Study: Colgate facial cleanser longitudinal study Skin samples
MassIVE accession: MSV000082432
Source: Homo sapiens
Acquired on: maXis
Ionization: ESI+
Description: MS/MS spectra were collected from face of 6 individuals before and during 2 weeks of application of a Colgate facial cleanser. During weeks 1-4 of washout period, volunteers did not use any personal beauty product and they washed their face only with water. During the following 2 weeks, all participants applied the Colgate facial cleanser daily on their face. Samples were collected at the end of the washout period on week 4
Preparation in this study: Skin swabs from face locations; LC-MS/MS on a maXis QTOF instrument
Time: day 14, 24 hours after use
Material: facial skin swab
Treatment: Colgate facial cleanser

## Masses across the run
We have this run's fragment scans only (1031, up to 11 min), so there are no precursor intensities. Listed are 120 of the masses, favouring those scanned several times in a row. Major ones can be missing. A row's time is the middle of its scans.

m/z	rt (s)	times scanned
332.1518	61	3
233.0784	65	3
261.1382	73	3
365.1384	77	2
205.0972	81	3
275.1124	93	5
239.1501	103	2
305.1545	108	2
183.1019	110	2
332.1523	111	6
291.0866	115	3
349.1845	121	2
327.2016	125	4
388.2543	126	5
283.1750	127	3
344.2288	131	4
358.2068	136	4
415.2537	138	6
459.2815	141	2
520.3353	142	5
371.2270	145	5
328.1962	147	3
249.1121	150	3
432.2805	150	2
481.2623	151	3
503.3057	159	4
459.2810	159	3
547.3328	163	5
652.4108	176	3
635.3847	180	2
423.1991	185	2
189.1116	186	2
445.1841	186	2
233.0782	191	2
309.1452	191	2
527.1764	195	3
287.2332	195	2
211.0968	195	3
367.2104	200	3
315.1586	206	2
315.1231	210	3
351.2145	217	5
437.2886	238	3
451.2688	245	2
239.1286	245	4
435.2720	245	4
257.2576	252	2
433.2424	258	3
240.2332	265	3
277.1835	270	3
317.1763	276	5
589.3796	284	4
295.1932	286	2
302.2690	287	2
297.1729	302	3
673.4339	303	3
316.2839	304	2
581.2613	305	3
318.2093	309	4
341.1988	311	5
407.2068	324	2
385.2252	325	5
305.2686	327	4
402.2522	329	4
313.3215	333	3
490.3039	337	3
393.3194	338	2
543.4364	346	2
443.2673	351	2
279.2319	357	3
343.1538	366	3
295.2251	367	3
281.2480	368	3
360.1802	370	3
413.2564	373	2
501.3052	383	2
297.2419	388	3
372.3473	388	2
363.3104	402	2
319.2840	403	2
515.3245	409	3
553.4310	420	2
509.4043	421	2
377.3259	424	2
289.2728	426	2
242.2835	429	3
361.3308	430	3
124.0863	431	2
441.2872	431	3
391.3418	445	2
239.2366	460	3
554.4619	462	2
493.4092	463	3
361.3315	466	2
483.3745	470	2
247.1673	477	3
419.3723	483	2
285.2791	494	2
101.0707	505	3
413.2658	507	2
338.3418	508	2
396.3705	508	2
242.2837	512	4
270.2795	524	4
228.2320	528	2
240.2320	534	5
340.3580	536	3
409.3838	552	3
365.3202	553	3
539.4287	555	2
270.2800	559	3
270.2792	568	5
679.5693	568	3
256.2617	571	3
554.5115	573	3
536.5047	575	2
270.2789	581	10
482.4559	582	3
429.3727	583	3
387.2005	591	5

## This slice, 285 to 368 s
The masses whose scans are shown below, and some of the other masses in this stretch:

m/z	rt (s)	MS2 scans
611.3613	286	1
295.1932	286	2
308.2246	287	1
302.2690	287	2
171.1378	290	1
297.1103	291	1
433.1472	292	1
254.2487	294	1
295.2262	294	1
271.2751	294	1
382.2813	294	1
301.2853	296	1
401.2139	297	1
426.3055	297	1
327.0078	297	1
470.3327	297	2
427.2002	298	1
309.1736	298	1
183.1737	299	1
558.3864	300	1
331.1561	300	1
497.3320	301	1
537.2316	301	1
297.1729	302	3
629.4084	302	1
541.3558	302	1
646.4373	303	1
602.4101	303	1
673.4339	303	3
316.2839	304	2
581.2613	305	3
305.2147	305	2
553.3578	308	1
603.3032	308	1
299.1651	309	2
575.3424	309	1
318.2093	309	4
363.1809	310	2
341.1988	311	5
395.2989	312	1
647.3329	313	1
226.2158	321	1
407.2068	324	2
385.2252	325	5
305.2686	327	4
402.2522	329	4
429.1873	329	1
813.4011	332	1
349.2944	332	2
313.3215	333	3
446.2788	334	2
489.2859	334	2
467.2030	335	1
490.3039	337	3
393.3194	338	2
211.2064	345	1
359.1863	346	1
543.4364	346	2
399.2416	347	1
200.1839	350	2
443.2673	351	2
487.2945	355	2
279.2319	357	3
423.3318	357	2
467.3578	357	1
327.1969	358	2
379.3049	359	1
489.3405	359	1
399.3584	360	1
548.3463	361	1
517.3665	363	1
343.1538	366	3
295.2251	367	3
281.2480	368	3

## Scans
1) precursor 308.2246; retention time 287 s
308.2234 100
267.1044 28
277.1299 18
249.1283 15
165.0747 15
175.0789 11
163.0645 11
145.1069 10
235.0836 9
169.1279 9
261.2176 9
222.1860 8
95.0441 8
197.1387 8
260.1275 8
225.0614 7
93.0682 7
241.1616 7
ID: No formula scored well. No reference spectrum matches.

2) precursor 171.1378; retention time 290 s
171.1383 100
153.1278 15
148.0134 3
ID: Best ion formula, uncertain: C10H19O2+. May be an in-source fragment.
Peak formulas, by exact mass: 153.1278: C10H17O+; 171.1383: C10H19O2+ (precursor)

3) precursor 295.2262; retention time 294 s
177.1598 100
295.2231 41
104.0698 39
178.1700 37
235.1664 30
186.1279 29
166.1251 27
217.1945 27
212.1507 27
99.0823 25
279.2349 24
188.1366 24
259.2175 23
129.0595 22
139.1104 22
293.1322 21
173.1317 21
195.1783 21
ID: Best ion formula, uncertain: C18H31O3+. Some main peaks are unassigned, so the spectrum may be mixed.

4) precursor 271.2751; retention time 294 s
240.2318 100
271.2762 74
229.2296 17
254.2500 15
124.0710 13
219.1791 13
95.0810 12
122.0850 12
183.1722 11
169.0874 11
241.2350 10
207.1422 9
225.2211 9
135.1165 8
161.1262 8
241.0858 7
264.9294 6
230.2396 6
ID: [M+H]+ of C16H34N2O; a weak lead is putrescine-C12:0, CCCCCCCCCCCC(=O)NCCCCN or something close to it.

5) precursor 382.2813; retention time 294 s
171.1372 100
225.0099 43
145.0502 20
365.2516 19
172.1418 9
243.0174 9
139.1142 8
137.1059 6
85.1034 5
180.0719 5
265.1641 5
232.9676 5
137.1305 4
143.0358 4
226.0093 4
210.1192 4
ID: C18H40NO7+; most likely C18H36O7 as [M+NH4]+. No structure assigned. This scan alone may not settle the call.
Candidates for C18H36O7 [M+NH4]+, with the chance of each: CCCCCCCC(=O)OCCOCCOCCOCCOCCO 38%; other 62%
Peak formulas, by exact mass: 145.0502: C6H9O4+; 171.1372: C10H19O2+; 265.1641: C12H25O6+; 365.2516: C18H37O7+

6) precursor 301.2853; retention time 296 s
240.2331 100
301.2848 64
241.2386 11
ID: Likely lauramidopropyl dimethylamine oxide, CCCCCCCCCCCC(=O)NCCC[N+](C)(C)[O-] or a close isomer (C17H36N2O2, [M+H]+). Likely class: Fatty Acyls.
Peak formulas, by exact mass: 240.2331: C15H30NO+; 301.2848: C17H37N2O2+ (precursor)

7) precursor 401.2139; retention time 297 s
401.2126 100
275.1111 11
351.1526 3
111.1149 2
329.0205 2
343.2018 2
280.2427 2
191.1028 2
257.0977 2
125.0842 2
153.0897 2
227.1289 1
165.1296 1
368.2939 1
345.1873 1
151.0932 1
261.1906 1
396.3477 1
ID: C18H34NaO8+; most likely C18H34O8 as [M+Na]+. No structure assigned. Likely class: Carboxylic acids and derivatives. This scan alone may not settle the call.
Candidates for C18H34O8 [M+Na]+, with the chance of each: CCCCCCCC(=O)OCCOCCOCCOCCOCC(=O)O 41%; CCCCC(CC)C(=O)OCCOCCOCCOCCOCC(=O)O 17%; other 42%
Peak formulas, by exact mass: 191.1028: C10H16NaO2+; 227.1289: C12H19O4+; 257.0977: C10H18NaO6+; 401.2126: C18H34NaO8+ (precursor)

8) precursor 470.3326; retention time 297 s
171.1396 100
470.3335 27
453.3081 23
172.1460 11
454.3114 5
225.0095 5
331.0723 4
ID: Best ion formula, uncertain: C22H48NO9+. This ion alone may not settle the call.

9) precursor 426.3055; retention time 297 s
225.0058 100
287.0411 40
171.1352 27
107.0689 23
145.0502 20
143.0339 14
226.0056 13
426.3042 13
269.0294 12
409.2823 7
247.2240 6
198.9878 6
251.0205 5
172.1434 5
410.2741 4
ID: The ion is C20H44NO8+. This scan alone may not settle the call.

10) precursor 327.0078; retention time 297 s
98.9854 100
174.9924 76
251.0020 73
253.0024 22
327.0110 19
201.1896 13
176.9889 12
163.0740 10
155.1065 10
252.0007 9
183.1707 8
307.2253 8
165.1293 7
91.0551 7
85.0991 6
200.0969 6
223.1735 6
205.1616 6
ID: The ion is C9H19Cl3O4P+.

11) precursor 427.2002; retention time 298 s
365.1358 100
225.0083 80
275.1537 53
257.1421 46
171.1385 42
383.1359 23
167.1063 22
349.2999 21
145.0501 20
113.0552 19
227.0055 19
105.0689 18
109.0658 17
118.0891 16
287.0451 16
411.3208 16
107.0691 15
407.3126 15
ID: Best ion formula, uncertain: C18H35O9S+. This scan alone may not settle the call.

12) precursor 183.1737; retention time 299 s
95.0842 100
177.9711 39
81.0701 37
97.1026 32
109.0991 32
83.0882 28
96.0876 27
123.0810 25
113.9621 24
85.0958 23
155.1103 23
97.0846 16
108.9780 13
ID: C12H23O+; most likely C12H22O as [M+H]+. No structure assigned.

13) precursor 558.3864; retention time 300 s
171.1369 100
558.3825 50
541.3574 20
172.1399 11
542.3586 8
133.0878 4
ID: Likely CCCCCCCC(=O)OCCOCCOCCOCCOCCOCCOCCOCCOCCO (C26H52O11, [M+NH4]+).
Candidates for C26H52O11 [M+NH4]+, with the chance of each: CCCCCCCC(=O)OCCOCCOCCOCCOCCOCCOCCOCCOCCO 73%; CCCCC(CC)C(=O)OCCOCCOCCOCCOCCOCCOCCOCCOCCO 5%; other 22%
Peak formulas, by exact mass: 171.1369: C10H19O2+ from *CCOC(=O)CCCCCCC; 541.3574: C26H53O11+; 558.3825: C26H56NO11+ (precursor)

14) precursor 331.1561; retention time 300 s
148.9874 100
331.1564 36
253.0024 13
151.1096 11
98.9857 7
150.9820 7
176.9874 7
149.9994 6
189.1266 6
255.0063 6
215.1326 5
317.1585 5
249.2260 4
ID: Best ion formula, uncertain: C14H28NaO5S+. This scan alone may not settle the call.
Candidates for C14H28O5S [M+Na]+, with the chance of each: 2-dodecanoyloxyethanesulfonic acid, CCCCCCCCCCCC(=O)OCCS(=O)(=O)O 29%; other 71%
Peak formulas, by exact mass: 148.9874: C2H6NaO4S+; 151.1096: C8H16NaO+; 189.1266: C13H17O+; 331.1564: C14H28NaO5S+ (precursor)

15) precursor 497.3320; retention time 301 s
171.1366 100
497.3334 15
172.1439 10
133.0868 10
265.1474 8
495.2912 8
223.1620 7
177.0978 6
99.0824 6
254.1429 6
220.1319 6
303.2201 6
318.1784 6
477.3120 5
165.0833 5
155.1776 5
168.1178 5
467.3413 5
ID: C24H49O10+; most likely C24H48O10 as [M+H]+. No structure assigned. This scan alone may not settle the call.
Candidates for C24H48O10 [M+H]+, with the chance of each: CCCCCCCC(=O)OCCOCCOCCOCCOCCOCCOCCOCCO 32%; CCCCC(CC)C(=O)OCCOCCOCCOCCOCCOCCOCCOCCO 6%; other 62%
Peak formulas, by exact mass: 133.0868: C6H13O3+; 171.1366: C10H19O2+; 497.3334: C24H49O10+ (precursor)

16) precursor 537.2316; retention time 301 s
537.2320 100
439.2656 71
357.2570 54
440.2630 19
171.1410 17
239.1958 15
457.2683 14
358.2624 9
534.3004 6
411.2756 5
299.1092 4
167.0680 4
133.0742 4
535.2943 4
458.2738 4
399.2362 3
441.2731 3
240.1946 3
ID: Best ion formula, uncertain: C22H42NaO11S+. This scan alone may not settle the call.
Candidates for C22H42O11S [M+Na]+, with the chance of each: CCCCCCCCCCOCCOCCOCCOCCOC(=O)CC(C(=O)O)S(=O)(=O)O (in silico) 6%; CCCCCCCCCCOCCOCCOCCOCCOC(=O)C(CC(=O)O)S(=O)(=O)O (in silico) 4%; O=C(CC(C(=O)O)S(=O)(=O)O)OCCCCCCCCCCCCOCCOCCOCCO 3%; other 87%
Peak formulas, by exact mass: 167.0680: C7H12NaO3+; 239.1958: C13H28NaO2+; 299.1092: C12H20NaO7+; 439.2656: C22H40NaO7+; 537.2320: C22H42NaO11S+ (precursor)

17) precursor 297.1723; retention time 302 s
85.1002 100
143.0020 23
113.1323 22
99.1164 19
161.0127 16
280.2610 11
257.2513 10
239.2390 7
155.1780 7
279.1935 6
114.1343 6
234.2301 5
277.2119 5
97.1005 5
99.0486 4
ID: By mass alone: 155.1780 C11H23+, 113.1323 C8H17+, 99.1164 C7H15+, 85.1002 C6H13+. No formula scored well. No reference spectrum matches.

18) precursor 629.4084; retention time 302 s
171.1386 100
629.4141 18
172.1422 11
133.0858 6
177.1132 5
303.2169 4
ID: Tentatively CCCCCCCC(=O)OCCOCCOCCOCCOCCOCCOCCOCCOCCOCCOCCO (C30H60O13, [M+H]+). Likely class: Fatty Acyls.
Candidates for C30H60O13 [M+H]+, with the chance of each: CCCCCCCC(=O)OCCOCCOCCOCCOCCOCCOCCOCCOCCOCCOCCO 68%; CCCCC(CC)C(=O)OCCOCCOCCOCCOCCOCCOCCOCCOCCOCCOCCO 7%; other 25%
Peak formulas, by exact mass: 133.0858: C6H13O3+; 171.1386: C10H19O2+; 177.1132: C8H17O4+; 303.2169: C16H31O5+; 629.4141: C30H61O13+ (precursor)

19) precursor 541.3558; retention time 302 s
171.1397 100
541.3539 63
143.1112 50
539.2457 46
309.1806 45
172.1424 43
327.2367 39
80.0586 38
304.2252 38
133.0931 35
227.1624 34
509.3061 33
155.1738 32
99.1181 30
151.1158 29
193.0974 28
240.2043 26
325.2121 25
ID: Appears at about the same time as scan 13, and the two masses fit one molecule, C26H52O11, as [M+NH4]+ there and [M+H]+ here. That would make the ion C26H53O11+.

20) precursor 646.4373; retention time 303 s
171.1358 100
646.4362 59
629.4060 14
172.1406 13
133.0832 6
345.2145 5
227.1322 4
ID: Elutes with scan 18, and together they fit one molecule, C30H60O13, as [M+H]+ there and [M+NH4]+ here. So this ion is probably C30H64NO13+.

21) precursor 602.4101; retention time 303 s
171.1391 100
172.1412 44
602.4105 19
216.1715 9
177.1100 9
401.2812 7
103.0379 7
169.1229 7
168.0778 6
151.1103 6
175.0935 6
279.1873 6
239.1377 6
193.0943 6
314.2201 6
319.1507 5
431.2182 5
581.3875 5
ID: Best ion formula, uncertain: C28H60NO12+.
Peak formulas, by exact mass: 103.0379: C4H7O3+; 151.1103: C10H15O+; 169.1229: C10H17O2+; 171.1391: C10H19O2+; 602.4105: C28H60NO12+ (precursor)

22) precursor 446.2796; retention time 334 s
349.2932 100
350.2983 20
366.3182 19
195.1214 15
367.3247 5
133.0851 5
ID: [M+NH4]+ of C19H40O8S; a weak lead is CCCCCCCCCCCOCCOCCOCCOCCOS(=O)(=O)O or something close to it. Likely class: Organic sulfuric acids and derivatives.
Peak formulas, by exact mass: 133.0851: C6H13O3+; 349.2932: C19H41O5+

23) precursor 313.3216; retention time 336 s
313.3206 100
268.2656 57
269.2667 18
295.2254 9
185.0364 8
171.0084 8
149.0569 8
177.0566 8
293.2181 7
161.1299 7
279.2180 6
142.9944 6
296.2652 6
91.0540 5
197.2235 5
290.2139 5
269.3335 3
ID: Best ion formula, uncertain: C19H41N2O+. This scan alone may not settle the call.

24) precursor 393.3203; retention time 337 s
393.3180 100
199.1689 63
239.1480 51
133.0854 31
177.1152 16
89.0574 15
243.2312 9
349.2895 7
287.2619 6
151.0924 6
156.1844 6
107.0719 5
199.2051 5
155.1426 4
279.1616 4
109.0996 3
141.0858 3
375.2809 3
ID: C21H45O6+; most likely C21H44O6 as [M+H]+. No structure assigned. This scan alone may not settle the call.
Candidates for C21H44O6 [M+H]+, with the chance of each: 2-[2-[2-[2-(2-undecoxyethoxy)ethoxy]ethoxy]ethoxy]ethanol, CCCCCCCCCCCOCCOCCOCCOCCOCCO 24%; CCCCCCCC(C)CCOCCOCCOCCOCCOCCO 5%; CCCCCCCCC(C)COCCOCCOCCOCCOCCO 4%; CCCCCCC(CCCC)OCCOCCOCCOCCOCCO 4%; CCCCCCC(C)CCCOCCOCCOCCOCCOCCO 3%; other 60%
Peak formulas, by exact mass: 155.1426: C10H19O+; 199.1689: C12H23O2+; 199.2051: C13H27O+; 239.1480: C10H23O6+; 243.2312: C15H31O2+; 393.3180: C21H45O6+ (precursor)

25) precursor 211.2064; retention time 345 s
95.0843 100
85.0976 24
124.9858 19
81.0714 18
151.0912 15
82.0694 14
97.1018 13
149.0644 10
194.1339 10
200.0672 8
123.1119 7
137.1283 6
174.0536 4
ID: The ion is C14H27O+. This scan alone may not settle the call.
Candidates for C14H28O2 [M+H-H2O]+, with the chance of each: 1-hydroxytetradecan-4-one, CCCCCCCCCCC(=O)CCCO 12%; Myristic acid, CCCCCCCCCCCCCC(=O)O 9%; 2-hydroxytetradecan-5-one, CCCCCCCCCC(=O)CCC(C)O 9%; other 70%
Peak formulas, by exact mass: 95.0843: C7H11+; 97.1018: C7H13+

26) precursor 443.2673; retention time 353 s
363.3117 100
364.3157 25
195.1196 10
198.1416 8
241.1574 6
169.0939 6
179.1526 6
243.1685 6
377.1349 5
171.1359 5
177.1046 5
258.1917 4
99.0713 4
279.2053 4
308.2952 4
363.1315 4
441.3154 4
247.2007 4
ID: Best ion formula, uncertain: C20H43O8S+. This scan alone may not settle the call.
Candidates for C20H42O8S [M+H]+, with the chance of each: CCCCCCCCCCCCOCCOCCOCCOCCOS(=O)(=O)O 24%; CCCCCCCCCCOCCOCCOCCOCCCCOS(=O)(=O)O 4%; other 72%
Peak formulas, by exact mass: 195.1196: C12H19S+; 241.1574: C17H21O+; 363.3117: C20H43O5+

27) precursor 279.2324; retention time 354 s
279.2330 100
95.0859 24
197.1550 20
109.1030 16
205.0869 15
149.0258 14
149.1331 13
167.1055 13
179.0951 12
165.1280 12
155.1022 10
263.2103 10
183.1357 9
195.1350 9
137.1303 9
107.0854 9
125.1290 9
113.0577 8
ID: Best ion formula, uncertain: C18H31O2+.

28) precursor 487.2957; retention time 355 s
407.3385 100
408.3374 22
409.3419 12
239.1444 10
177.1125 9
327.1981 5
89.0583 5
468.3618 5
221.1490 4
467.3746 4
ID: Best ion formula, uncertain: C22H47O9S+. This ion alone may not settle the call.
Peak formulas, by exact mass: 89.0583: C4H9O2+; 177.1125: C8H17O4+; 327.1981: C14H31O8+; 407.3385: C22H47O6+

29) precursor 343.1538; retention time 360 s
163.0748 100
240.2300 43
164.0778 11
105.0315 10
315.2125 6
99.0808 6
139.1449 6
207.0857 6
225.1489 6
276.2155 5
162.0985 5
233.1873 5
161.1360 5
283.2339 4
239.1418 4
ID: Likely Di(propylene glycol) dibenzoate, CC(COCC(C)OC(=O)c1ccccc1)OC(=O)c1ccccc1 (C20H22O5, [M+H]+).
Candidates for C20H22O5 [M+H]+, with the chance of each: Di(propylene glycol) dibenzoate, CC(COCC(C)OC(=O)c1ccccc1)OC(=O)c1ccccc1 79%; 2-(2-benzoyloxypropoxy)propyl benzoate, CC(COC(=O)c1ccccc1)OCC(C)OC(=O)c1ccccc1 6%; other 15%
Peak formulas, by exact mass: 99.0808: C6H11O+; 163.0748: C10H11O2+ from *CC(C)OC(=O)c1ccccc1; 239.1418: C17H19O+

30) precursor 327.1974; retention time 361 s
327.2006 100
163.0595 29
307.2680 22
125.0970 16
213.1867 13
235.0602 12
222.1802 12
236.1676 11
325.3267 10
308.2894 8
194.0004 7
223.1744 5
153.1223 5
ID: Best ion formula, uncertain: C18H31O3S+. This scan alone may not settle the call.

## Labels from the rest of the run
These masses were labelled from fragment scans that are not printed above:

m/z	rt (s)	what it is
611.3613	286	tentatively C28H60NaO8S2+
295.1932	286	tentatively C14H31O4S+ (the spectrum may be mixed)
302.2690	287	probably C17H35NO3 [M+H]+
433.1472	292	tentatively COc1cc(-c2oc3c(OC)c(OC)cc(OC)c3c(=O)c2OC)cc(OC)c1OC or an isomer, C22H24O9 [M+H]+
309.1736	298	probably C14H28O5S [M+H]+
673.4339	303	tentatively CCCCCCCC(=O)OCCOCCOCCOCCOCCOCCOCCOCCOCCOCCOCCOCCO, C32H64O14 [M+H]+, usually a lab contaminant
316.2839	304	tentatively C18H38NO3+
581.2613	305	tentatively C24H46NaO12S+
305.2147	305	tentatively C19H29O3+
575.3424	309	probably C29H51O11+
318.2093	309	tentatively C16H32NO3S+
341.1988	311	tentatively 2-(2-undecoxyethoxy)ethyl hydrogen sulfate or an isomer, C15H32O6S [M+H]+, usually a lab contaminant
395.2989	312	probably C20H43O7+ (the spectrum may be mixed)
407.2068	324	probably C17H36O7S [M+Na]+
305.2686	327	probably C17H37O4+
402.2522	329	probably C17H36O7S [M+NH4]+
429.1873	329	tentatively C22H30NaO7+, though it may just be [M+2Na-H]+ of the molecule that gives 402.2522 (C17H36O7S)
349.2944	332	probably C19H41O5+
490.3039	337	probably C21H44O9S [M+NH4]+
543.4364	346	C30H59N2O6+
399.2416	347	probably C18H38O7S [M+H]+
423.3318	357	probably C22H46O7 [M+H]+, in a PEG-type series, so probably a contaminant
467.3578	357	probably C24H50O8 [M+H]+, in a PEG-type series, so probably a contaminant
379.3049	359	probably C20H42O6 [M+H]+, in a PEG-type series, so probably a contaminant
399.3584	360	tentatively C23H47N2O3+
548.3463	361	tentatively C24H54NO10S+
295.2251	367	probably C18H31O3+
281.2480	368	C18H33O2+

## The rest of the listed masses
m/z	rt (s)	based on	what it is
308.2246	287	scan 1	no label
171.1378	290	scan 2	tentatively C10H19O2+
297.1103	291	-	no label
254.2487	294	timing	probably [M+H-NH3]+ of the molecule that gives 271.2751 (tentatively putrescine-C12:0 or an isomer)
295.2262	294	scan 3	tentatively C18H31O3+ (the spectrum may be mixed)
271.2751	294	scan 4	tentatively putrescine-C12:0 or an isomer, C16H34N2O [M+H]+
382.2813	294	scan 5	probably C18H36O7 [M+NH4]+
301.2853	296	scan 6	likely lauramidopropyl dimethylamine oxide or an isomer, C17H36N2O2 [M+H]+, usually a lab contaminant
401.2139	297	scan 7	probably C18H34O8 [M+Na]+
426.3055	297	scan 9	probably C20H44NO8+
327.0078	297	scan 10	probably C9H19Cl3O4P+
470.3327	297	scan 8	tentatively C22H48NO9+
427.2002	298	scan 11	tentatively C18H35O9S+
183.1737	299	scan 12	probably C12H22O [M+H]+
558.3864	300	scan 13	likely CCCCCCCC(=O)OCCOCCOCCOCCOCCOCCOCCOCCOCCO, C26H52O11 [M+NH4]+, usually a lab contaminant
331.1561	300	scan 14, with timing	probably [M+Na]+ of the molecule that gives 309.1736 (C14H28O5S)
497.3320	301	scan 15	probably C24H48O10 [M+H]+
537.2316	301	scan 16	tentatively C22H42NaO11S+
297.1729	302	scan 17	no label
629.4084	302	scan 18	tentatively CCCCCCCC(=O)OCCOCCOCCOCCOCCOCCOCCOCCOCCOCCOCCO, C30H60O13 [M+H]+, usually a lab contaminant
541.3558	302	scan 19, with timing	probably [M+H]+ of the molecule that gives 558.3864 (likely CCCCCCCC(=O)OCCOCCOCCOCCOCCOCCOCCOCCOCCO), usually a lab contaminant
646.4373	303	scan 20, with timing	probably [M+NH4]+ of the molecule that gives 629.4084 (C30H60O13), usually a lab contaminant
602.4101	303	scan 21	tentatively C28H60NO12+
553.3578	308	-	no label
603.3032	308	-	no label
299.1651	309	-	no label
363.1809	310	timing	probably [M+Na]+ of the molecule that gives 341.1988 (tentatively 2-(2-undecoxyethoxy)ethyl hydrogen sulfate or an isomer), usually a lab contaminant
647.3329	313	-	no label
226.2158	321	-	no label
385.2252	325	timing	probably [M+H]+ of the molecule that gives 402.2522 (C17H36O7S)
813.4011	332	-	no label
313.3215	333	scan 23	tentatively C19H41N2O+
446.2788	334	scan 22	tentatively CCCCCCCCCCCOCCOCCOCCOCCOS(=O)(=O)O or an isomer, C19H40O8S [M+NH4]+, usually a lab contaminant
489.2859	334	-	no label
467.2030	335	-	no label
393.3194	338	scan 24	probably C21H44O6 [M+H]+
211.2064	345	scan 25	probably C14H27O+
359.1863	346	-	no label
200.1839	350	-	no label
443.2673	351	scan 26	tentatively C20H43O8S+
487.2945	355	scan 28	tentatively C22H47O9S+
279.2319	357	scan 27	tentatively C18H31O2+
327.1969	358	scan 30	tentatively C18H31O3S+
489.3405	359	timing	probably [M+Na]+ of the molecule that gives 467.3578 (C24H50O8), in a PEG-type series, so probably a contaminant
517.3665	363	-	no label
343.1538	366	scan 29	likely Di(propylene glycol) dibenzoate, C20H22O5 [M+H]+, usually a lab contaminant

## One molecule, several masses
- At 294 s, 2 masses probably come from one molecule, tentatively putrescine-C12:0 or an isomer (C16H34N2O): 271.2751 [M+H]+ and 254.2487 [M+H-NH3]+.
- At 298 s, 2 masses probably come from one molecule, C14H28O5S: 309.1736 [M+H]+ and 331.1561 [M+Na]+.
- At 300 s, 2 masses probably come from one molecule, likely CCCCCCCC(=O)OCCOCCOCCOCCOCCOCCOCCOCCOCCO (C26H52O11), usually a lab contaminant: 558.3864 [M+NH4]+ and 541.3558 [M+H]+.
- At 302 s, 2 masses probably come from one molecule, tentatively CCCCCCCC(=O)OCCOCCOCCOCCOCCOCCOCCOCCOCCOCCOCCO (C30H60O13), usually a lab contaminant: 629.4084 [M+H]+ and 646.4373 [M+NH4]+.
- At 311 s, 2 masses probably come from one molecule, tentatively 2-(2-undecoxyethoxy)ethyl hydrogen sulfate or an isomer (C15H32O6S), usually a lab contaminant: 341.1988 [M+H]+ and 363.1809 [M+Na]+.
- At 329 s, 2 masses probably come from one molecule, C17H36O7S: 402.2522 [M+NH4]+ and 385.2252 [M+H]+.
- At 357 s, 2 masses probably come from one molecule, C24H50O8, in a PEG-type series, so probably a contaminant: 467.3578 [M+H]+ and 489.3405 [M+Na]+.